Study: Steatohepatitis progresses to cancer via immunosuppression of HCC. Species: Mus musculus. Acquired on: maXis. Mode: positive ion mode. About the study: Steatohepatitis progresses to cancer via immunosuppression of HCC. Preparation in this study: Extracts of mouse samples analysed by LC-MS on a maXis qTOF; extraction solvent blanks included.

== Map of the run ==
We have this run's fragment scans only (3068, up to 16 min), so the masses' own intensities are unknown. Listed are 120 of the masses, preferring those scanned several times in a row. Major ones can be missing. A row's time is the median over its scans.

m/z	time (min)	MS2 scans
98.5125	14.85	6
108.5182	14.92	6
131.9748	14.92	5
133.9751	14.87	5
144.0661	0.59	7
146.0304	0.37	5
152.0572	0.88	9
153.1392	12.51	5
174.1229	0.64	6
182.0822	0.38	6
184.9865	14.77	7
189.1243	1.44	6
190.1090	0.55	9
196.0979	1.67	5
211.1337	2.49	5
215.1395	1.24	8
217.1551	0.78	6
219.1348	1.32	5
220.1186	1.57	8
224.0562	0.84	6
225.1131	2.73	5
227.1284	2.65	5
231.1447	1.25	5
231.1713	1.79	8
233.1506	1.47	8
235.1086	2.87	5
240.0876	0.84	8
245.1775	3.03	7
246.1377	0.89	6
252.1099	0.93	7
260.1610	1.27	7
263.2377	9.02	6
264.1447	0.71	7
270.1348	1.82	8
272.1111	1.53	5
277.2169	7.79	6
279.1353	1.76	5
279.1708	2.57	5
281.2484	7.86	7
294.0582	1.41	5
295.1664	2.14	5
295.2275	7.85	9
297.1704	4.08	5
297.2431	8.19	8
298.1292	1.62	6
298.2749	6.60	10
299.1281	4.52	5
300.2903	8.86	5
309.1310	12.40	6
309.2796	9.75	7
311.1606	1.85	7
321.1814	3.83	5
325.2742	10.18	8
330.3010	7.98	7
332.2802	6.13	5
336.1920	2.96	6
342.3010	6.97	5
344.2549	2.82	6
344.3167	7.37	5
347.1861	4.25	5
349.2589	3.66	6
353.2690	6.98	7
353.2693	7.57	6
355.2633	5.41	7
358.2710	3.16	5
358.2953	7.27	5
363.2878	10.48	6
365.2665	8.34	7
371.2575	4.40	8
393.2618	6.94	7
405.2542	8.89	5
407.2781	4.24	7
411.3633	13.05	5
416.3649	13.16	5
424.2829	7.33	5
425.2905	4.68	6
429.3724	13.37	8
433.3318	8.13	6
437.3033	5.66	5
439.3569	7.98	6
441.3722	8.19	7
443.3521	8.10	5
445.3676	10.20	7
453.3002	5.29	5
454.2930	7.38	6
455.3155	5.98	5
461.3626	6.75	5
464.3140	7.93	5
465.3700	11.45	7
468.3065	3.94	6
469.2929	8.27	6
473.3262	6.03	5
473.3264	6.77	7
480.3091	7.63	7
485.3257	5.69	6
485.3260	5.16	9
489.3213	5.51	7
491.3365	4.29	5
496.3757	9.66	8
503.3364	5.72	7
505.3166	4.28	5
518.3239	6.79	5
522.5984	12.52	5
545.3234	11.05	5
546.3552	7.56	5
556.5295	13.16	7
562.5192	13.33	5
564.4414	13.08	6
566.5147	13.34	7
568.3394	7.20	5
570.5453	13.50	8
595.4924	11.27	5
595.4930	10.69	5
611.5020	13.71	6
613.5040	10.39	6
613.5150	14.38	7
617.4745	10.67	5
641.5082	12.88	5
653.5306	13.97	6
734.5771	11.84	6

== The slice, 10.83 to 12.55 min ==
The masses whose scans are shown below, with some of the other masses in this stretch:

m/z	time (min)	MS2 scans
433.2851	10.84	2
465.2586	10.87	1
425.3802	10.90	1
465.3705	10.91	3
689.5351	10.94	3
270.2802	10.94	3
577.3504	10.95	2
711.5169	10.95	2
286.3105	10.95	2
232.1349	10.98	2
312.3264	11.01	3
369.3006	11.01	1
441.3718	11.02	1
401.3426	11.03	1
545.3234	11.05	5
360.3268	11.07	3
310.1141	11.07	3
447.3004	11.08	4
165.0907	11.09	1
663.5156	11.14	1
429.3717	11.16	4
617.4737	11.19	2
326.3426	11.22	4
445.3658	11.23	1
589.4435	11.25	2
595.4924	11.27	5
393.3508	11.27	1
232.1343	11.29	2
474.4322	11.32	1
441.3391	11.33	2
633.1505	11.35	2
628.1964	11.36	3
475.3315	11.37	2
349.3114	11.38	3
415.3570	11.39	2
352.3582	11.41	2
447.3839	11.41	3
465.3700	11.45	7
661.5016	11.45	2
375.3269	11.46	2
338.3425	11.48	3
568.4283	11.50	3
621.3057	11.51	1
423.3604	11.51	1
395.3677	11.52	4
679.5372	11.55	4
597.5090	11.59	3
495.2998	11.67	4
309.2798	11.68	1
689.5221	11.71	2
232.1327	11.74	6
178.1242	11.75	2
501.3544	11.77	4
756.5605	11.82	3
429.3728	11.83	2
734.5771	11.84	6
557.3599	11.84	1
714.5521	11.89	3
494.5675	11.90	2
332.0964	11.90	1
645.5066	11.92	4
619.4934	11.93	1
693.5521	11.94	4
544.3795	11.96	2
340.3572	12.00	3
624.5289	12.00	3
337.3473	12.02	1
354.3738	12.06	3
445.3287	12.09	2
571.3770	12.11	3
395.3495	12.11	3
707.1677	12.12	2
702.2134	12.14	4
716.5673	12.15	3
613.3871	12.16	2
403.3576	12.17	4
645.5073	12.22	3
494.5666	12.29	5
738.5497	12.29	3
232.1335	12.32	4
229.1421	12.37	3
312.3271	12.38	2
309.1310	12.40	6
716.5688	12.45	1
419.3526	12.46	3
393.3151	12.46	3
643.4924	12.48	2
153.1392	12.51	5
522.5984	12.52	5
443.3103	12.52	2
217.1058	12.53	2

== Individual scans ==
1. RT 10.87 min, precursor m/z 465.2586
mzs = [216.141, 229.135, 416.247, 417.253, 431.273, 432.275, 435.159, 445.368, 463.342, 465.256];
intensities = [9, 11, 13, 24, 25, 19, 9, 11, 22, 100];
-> Mass differences fit H2S to 431.273, CH4S to 417.253.

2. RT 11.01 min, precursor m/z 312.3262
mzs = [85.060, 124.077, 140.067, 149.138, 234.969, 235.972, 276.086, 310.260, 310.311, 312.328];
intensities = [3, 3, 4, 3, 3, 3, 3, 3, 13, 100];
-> Best ion formula, uncertain: C20H42NO+.

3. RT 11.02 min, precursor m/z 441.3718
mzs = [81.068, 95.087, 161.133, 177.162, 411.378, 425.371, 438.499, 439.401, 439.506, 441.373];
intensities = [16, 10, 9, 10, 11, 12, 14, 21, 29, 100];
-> Best ion formula, uncertain: C30H49O2+. This scan alone may not settle the call. Much of the strong signal is not assigned to this ion.

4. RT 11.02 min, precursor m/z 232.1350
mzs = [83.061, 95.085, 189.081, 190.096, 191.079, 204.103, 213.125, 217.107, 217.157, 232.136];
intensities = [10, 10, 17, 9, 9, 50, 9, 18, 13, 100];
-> Mass differences fit C2H4 to 204.103. Fragments with one fitting formula: 83.061 C4H7N2+.

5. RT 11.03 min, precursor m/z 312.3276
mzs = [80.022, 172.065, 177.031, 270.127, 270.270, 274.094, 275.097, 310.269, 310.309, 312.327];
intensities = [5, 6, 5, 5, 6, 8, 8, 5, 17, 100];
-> Best ion formula, uncertain: C20H42NO+. This scan alone may not settle the call.

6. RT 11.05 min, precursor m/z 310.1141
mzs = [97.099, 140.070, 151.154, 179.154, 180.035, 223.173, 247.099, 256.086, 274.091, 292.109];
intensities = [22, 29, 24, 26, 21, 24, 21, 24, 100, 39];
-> Ion C11H20NO9+, likely [M+H]+ of C11H19NO9; structure open.

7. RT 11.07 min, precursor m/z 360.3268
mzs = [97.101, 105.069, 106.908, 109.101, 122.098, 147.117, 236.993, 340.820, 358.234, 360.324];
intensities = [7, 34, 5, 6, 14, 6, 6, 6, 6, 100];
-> The ion is C24H42NO+.

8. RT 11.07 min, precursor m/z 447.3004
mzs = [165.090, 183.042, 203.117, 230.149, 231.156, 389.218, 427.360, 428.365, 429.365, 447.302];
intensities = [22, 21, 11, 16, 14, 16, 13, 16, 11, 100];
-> Best ion formula, uncertain: C29H39N2O2+. The call may need more than this one scan.

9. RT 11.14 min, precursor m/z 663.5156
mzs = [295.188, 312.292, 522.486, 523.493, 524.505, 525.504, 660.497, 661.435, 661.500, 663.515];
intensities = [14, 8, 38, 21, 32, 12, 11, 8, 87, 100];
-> Candidate ion formulas, none certain: C35H71N2O9+, score 0.26.

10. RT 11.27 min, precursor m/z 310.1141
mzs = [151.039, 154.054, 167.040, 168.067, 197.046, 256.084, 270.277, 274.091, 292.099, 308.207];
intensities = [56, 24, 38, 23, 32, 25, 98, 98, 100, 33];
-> The ion is C11H20NO9+.

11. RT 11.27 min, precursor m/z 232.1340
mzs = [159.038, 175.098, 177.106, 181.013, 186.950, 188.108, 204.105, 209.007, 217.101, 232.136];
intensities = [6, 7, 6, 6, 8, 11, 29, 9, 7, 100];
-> Best ion formula, uncertain: C14H18NO2+.

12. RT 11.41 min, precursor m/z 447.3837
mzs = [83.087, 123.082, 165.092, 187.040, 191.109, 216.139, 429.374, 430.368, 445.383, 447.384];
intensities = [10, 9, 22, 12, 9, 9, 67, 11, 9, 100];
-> The ion is C29H51O3+.
Ranked candidates for C29H50O3 [M+H]+: Tocopherylquinone, CC1=C(C)C(=O)C(CCC(C)(O)CCCC(C)CCCC(C)CCCC(C)C)=C(C)C1=O (46%) | CCCCCCCCCCCCCCCCC(C)(O)CCC1=C(C)C(=O)C(C)=C(C)C1=O (8%) | none of these (46%)
Fragment ions: 83.087 C6H11+ | 123.082 C8H11O+ | 165.092 C10H13O2+ | 429.374 C29H49O2+ (loss of H2O) | 447.384 C29H51O3+ (precursor)

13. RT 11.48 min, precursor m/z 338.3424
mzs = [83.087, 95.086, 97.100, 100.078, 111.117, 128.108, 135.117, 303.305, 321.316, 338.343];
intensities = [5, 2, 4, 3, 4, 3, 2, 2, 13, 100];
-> The ion is C22H44NO+. Likely class: Fatty Acyls.
Fragment ions: 83.087 C6H11+ | 95.086 C7H11+ | 97.100 C7H13+ | 111.117 C8H15+ | 128.108 C7H14NO+ | 135.117 C10H15+ | 303.305 C22H39+ (loss of H2O + NH3) | 321.316 C22H41O+ (loss of NH3) | 338.343 C22H44NO+ (precursor)

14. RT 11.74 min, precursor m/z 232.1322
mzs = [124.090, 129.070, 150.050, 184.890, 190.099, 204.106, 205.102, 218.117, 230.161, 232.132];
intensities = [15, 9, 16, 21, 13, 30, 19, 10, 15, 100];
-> Best ion formula, uncertain: C14H18NO2+. This scan alone may not settle the call.

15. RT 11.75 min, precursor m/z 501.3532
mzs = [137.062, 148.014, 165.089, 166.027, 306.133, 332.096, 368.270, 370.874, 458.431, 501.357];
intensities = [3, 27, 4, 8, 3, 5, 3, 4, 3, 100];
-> Best ion formula, uncertain: C29H50NaO5+. Another ion of the same compound would help confirm this.
Fragment ions: 165.089 C8H14NaO2+ | 501.357 C29H50NaO5+ (precursor)

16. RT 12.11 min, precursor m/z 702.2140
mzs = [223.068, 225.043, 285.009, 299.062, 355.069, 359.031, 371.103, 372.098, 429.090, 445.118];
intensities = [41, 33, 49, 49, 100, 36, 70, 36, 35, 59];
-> Likely siloxane background ion.

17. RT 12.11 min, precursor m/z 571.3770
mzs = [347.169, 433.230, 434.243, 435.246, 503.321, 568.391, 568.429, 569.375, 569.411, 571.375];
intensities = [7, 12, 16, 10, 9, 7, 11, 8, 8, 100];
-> Best ion formula, uncertain: C38H51O4+. This scan alone may not settle the call.

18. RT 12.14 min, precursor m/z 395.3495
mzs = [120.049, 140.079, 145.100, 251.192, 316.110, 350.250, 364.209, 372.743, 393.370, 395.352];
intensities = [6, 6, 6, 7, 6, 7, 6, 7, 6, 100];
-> Best ion formula, uncertain: C25H47O3+. Another ion of the same compound would help confirm this.

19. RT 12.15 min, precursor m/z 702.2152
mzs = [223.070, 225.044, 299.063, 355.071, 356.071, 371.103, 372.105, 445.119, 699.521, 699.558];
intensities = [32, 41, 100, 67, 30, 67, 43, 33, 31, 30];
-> Likely siloxane background ion. This scan alone may not settle the call.

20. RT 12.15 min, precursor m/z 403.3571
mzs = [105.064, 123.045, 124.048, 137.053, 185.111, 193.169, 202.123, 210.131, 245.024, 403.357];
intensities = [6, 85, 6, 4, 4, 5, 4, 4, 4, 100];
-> Best ion formula, uncertain: C27H47O2+.
Ranked candidates for C27H46O2 [M+H]+: icosyl benzoate, CCCCCCCCCCCCCCCCCCCCOC(=O)c1ccccc1 (26%) | 2-octyldodecyl benzoate, CCCCCCCCCCC(CCCCCCCC)COC(=O)c1ccccc1 (3%) | none of these (71%)
Fragment ions: 123.045 C7H7O2+ | 403.357 C27H47O2+ (precursor)

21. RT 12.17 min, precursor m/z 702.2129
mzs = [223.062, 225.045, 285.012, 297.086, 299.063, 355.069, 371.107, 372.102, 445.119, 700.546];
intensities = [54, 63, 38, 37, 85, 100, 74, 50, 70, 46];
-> Likely siloxane background ion. This scan alone may not settle the call.

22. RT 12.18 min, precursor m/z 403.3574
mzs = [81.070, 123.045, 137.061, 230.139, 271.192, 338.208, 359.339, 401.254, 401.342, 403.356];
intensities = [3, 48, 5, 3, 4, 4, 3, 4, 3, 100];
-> Best ion formula, uncertain: C27H47O2+.
Ranked candidates for C27H46O2 [M+H]+: icosyl benzoate, CCCCCCCCCCCCCCCCCCCCOC(=O)c1ccccc1 (5%) | 4-henicos-1-enylbenzene-1,3-diol, CCCCCCCCCCCCCCCCCCCC=Cc1ccc(O)cc1O (4%) | 3-henicos-1-enylbenzene-1,2-diol, CCCCCCCCCCCCCCCCCCCC=Cc1cccc(O)c1O (3%) | none of these (88%)
Fragment ions: 81.070 C6H9+ | 123.045 C7H7O2+ | 137.061 C8H9O2+ | 403.356 C27H47O2+ (precursor)

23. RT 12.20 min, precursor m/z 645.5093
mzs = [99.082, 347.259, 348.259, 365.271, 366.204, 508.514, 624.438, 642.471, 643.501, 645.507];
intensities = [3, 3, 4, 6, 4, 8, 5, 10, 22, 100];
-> Best ion formula, uncertain: C40H69O6+. This scan alone may not settle the call.

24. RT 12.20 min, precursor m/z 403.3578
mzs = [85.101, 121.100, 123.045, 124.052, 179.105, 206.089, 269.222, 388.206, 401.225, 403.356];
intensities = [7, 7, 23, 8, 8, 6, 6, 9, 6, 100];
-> Best ion formula, uncertain: C27H47O2+.

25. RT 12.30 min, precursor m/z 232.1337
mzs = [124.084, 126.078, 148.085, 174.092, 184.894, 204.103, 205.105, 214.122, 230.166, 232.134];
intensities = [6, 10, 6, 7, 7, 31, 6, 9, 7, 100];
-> Ion C14H18NO2+, likely [M+H]+ of C14H17NO2; structure open.

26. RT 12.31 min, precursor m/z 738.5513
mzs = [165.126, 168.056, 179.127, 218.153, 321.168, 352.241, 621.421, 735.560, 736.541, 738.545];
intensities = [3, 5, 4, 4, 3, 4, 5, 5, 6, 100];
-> Best ion formula, uncertain: C40H77NNaO9+. Another ion of the same compound would help confirm this.

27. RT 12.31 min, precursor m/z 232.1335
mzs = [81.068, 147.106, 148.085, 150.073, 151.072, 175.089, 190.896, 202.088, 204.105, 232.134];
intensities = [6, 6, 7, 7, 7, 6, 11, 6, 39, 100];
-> Ion C14H18NO2+, likely [M+H]+ of C14H17NO2; structure open.

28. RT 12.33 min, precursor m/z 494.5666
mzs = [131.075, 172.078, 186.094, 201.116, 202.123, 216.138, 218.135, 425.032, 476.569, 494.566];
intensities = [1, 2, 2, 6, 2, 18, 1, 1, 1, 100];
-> Best ion formula, uncertain: C34H72N+.

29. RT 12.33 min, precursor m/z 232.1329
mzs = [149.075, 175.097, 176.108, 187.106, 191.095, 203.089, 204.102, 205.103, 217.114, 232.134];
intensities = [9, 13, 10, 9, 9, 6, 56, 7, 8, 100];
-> Best ion formula, uncertain: C14H18NO2+.
Fragment ions: 176.108 C11H14NO+ (loss of C3H4O) | 204.102 C12H14NO2+ (loss of C2H4) | 232.134 C14H18NO2+ (precursor)

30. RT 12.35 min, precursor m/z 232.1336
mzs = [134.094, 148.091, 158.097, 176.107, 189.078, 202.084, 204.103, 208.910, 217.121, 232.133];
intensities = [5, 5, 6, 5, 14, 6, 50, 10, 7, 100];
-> Ion C14H18NO2+, likely [M+H]+ of C14H17NO2; structure open.
Fragment ions: 158.097 C11H12N+ (loss of C3H6O2) | 176.107 C11H14NO+ (loss of C3H4O) | 204.103 C12H14NO2+ (loss of C2H4) | 232.133 C14H18NO2+ (precursor)

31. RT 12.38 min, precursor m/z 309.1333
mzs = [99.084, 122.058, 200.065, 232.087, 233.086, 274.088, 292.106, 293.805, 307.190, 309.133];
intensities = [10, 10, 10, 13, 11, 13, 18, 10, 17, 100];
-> Mass differences fit NH3 to 292.106.

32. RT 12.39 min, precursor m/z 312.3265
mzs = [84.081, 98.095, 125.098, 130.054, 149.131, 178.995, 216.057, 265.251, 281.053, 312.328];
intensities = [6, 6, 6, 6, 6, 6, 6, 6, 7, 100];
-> Best ion formula, uncertain: C20H42NO+. This scan alone may not settle the call.

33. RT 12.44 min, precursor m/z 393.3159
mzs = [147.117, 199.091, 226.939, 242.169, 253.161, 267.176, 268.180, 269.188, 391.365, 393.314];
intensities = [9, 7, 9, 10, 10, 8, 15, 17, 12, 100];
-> Best ion formula, uncertain: C28H41O+.

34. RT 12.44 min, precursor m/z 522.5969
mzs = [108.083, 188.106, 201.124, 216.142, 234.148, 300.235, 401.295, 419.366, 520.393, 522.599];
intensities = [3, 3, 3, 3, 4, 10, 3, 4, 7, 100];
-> Best ion formula, uncertain: C36H76N+. This scan alone may not settle the call.

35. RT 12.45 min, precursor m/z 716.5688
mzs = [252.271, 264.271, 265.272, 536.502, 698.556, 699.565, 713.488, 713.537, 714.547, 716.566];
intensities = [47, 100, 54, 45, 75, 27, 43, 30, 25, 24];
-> Ion C40H78NO9+, likely [M+H]+ of C40H77NO9; structure open. Likely class: Sphingolipids.
Fragment ions: 252.271 C17H34N+ | 264.271 C18H34N+ | 536.502 C34H66NO3+ (loss of C6H12O6) | 698.556 C40H76NO8+ (loss of H2O) | 716.566 C40H78NO9+ (precursor)

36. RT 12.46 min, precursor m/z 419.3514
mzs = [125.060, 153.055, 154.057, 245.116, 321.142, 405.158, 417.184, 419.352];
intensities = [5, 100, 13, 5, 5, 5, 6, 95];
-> Ion C27H47O3+, likely [M+H]+ of C27H46O3; structure open. This scan alone may not settle the call.
Fragment ions: 125.060 C7H9O2+ | 153.055 C8H9O3+ | 419.352 C27H47O3+ (precursor)

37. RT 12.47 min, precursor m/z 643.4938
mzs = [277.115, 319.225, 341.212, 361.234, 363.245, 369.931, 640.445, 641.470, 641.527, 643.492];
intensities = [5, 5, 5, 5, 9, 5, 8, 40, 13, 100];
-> Best ion formula, uncertain: C38H68NaO6+. This scan alone may not settle the call.

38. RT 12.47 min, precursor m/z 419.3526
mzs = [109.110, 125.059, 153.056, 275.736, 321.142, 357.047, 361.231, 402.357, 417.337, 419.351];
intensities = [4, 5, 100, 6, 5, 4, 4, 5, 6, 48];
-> Ion C27H47O3+, likely [M+H]+ of C27H46O3; structure open. This scan alone may not settle the call.
Ranked candidates for C27H46O3 [M+H]+: CCCCCCCCCCCCCCCCCCCCC1=CC(=O)C=C(OC)C1=O (in silico) (7%) | COc1c(O)cc(O)cc1CCC(C)CCCC(C)CCCC(C)CCC=C(C)C (3%) | none of these (90%)
Fragment ions: 125.059 C7H9O2+ | 153.056 C8H9O3+ | 419.351 C27H47O3+ (precursor)

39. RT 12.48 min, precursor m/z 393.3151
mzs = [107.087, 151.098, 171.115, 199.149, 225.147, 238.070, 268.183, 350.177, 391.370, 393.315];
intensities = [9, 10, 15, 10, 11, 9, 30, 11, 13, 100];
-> Best ion formula, uncertain: C28H41O+. This scan alone may not settle the call.

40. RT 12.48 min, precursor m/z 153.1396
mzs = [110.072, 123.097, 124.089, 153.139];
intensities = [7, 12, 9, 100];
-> Best ion formula, uncertain: C9H17N2+. This scan alone may not settle the call.

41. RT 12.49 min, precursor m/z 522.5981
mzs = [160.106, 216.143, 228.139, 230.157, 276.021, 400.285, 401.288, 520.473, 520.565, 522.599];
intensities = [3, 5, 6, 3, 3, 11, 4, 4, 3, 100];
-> Best ion formula, uncertain: C36H76N+.

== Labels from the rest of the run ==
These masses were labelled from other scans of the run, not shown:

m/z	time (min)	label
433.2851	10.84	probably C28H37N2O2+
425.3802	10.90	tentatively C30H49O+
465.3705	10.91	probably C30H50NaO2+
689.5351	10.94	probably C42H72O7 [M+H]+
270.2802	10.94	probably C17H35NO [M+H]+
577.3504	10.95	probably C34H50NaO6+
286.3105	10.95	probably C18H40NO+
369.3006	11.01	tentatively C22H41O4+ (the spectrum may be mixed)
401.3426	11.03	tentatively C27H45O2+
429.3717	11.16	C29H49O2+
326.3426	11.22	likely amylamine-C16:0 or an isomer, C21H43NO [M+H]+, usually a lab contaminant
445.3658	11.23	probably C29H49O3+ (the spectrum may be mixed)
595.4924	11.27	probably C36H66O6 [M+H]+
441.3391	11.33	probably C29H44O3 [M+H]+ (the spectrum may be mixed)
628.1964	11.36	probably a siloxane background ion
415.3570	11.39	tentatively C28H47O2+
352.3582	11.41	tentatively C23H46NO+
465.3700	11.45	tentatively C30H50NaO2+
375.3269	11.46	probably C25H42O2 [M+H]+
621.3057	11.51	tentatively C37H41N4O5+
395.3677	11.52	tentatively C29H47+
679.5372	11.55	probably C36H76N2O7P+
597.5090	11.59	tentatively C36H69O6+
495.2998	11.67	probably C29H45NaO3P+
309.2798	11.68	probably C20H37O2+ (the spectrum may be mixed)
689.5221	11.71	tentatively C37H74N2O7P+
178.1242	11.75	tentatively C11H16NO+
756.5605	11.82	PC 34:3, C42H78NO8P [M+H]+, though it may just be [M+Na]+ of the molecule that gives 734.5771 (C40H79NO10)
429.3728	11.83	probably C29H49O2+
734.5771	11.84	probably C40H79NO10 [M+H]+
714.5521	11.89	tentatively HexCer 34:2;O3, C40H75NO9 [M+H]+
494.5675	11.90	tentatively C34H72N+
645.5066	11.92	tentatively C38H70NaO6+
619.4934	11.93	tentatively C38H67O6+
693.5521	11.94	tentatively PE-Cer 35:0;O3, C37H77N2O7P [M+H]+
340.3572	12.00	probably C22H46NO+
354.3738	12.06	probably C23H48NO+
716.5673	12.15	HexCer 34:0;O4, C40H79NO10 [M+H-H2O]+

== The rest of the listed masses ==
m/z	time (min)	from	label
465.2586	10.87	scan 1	unassigned
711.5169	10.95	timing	probably [M+Na]+ of the molecule that gives 689.5351 (C42H72O7)
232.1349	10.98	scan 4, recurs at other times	unassigned (perhaps background, or a peak's tail)
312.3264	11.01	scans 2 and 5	tentatively C20H42NO+
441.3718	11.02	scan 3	tentatively C30H49O2+ (the spectrum may be mixed)
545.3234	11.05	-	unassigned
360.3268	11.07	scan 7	probably C24H42NO+
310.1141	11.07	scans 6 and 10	probably C11H19NO9 [M+H]+
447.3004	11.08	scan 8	tentatively C29H39N2O2+
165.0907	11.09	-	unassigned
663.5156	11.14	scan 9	unassigned
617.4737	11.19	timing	probably [M+Na]+ of the molecule that gives 595.4924 (C36H66O6)
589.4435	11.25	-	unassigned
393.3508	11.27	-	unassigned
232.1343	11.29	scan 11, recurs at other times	tentatively C14H18NO2+ (perhaps background, or a peak's tail)
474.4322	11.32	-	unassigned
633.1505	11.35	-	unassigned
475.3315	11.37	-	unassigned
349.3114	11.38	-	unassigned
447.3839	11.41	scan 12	C29H51O3+
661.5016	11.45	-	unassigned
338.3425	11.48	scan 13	C22H44NO+
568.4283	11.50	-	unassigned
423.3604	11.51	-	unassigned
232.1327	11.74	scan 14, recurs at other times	tentatively C14H18NO2+ (perhaps background, or a peak's tail)
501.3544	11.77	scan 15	tentatively C29H50NaO5+
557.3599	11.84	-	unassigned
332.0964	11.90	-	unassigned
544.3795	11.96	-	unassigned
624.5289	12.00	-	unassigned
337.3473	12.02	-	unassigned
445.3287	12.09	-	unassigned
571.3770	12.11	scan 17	tentatively C38H51O4+
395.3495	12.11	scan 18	tentatively C25H47O3+
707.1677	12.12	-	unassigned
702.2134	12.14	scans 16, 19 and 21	probably a siloxane background ion
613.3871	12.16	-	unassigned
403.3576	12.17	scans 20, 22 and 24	tentatively C27H47O2+
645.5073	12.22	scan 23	tentatively C40H69O6+
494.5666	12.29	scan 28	tentatively C34H72N+
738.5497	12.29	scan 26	tentatively C40H77NNaO9+
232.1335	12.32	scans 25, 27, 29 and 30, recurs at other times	probably C14H17NO2 [M+H]+ (perhaps background, or a peak's tail)
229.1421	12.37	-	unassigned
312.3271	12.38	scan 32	tentatively C20H42NO+
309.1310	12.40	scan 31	unassigned
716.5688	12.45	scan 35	probably C40H77NO9 [M+H]+
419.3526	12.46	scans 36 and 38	probably C27H46O3 [M+H]+
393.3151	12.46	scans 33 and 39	tentatively C28H41O+
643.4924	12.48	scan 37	tentatively C38H68NaO6+
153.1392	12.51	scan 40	tentatively C9H17N2+
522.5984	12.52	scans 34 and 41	tentatively C36H76N+
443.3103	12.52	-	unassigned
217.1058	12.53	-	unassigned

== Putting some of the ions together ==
- At 10.94 min, 2 masses probably come from one molecule, C42H72O7: 689.5351 [M+H]+ and 711.5169 [M+Na]+.
- At 11.27 min, 2 masses probably come from one molecule, C36H66O6: 595.4924 [M+H]+ and 617.4737 [M+Na]+.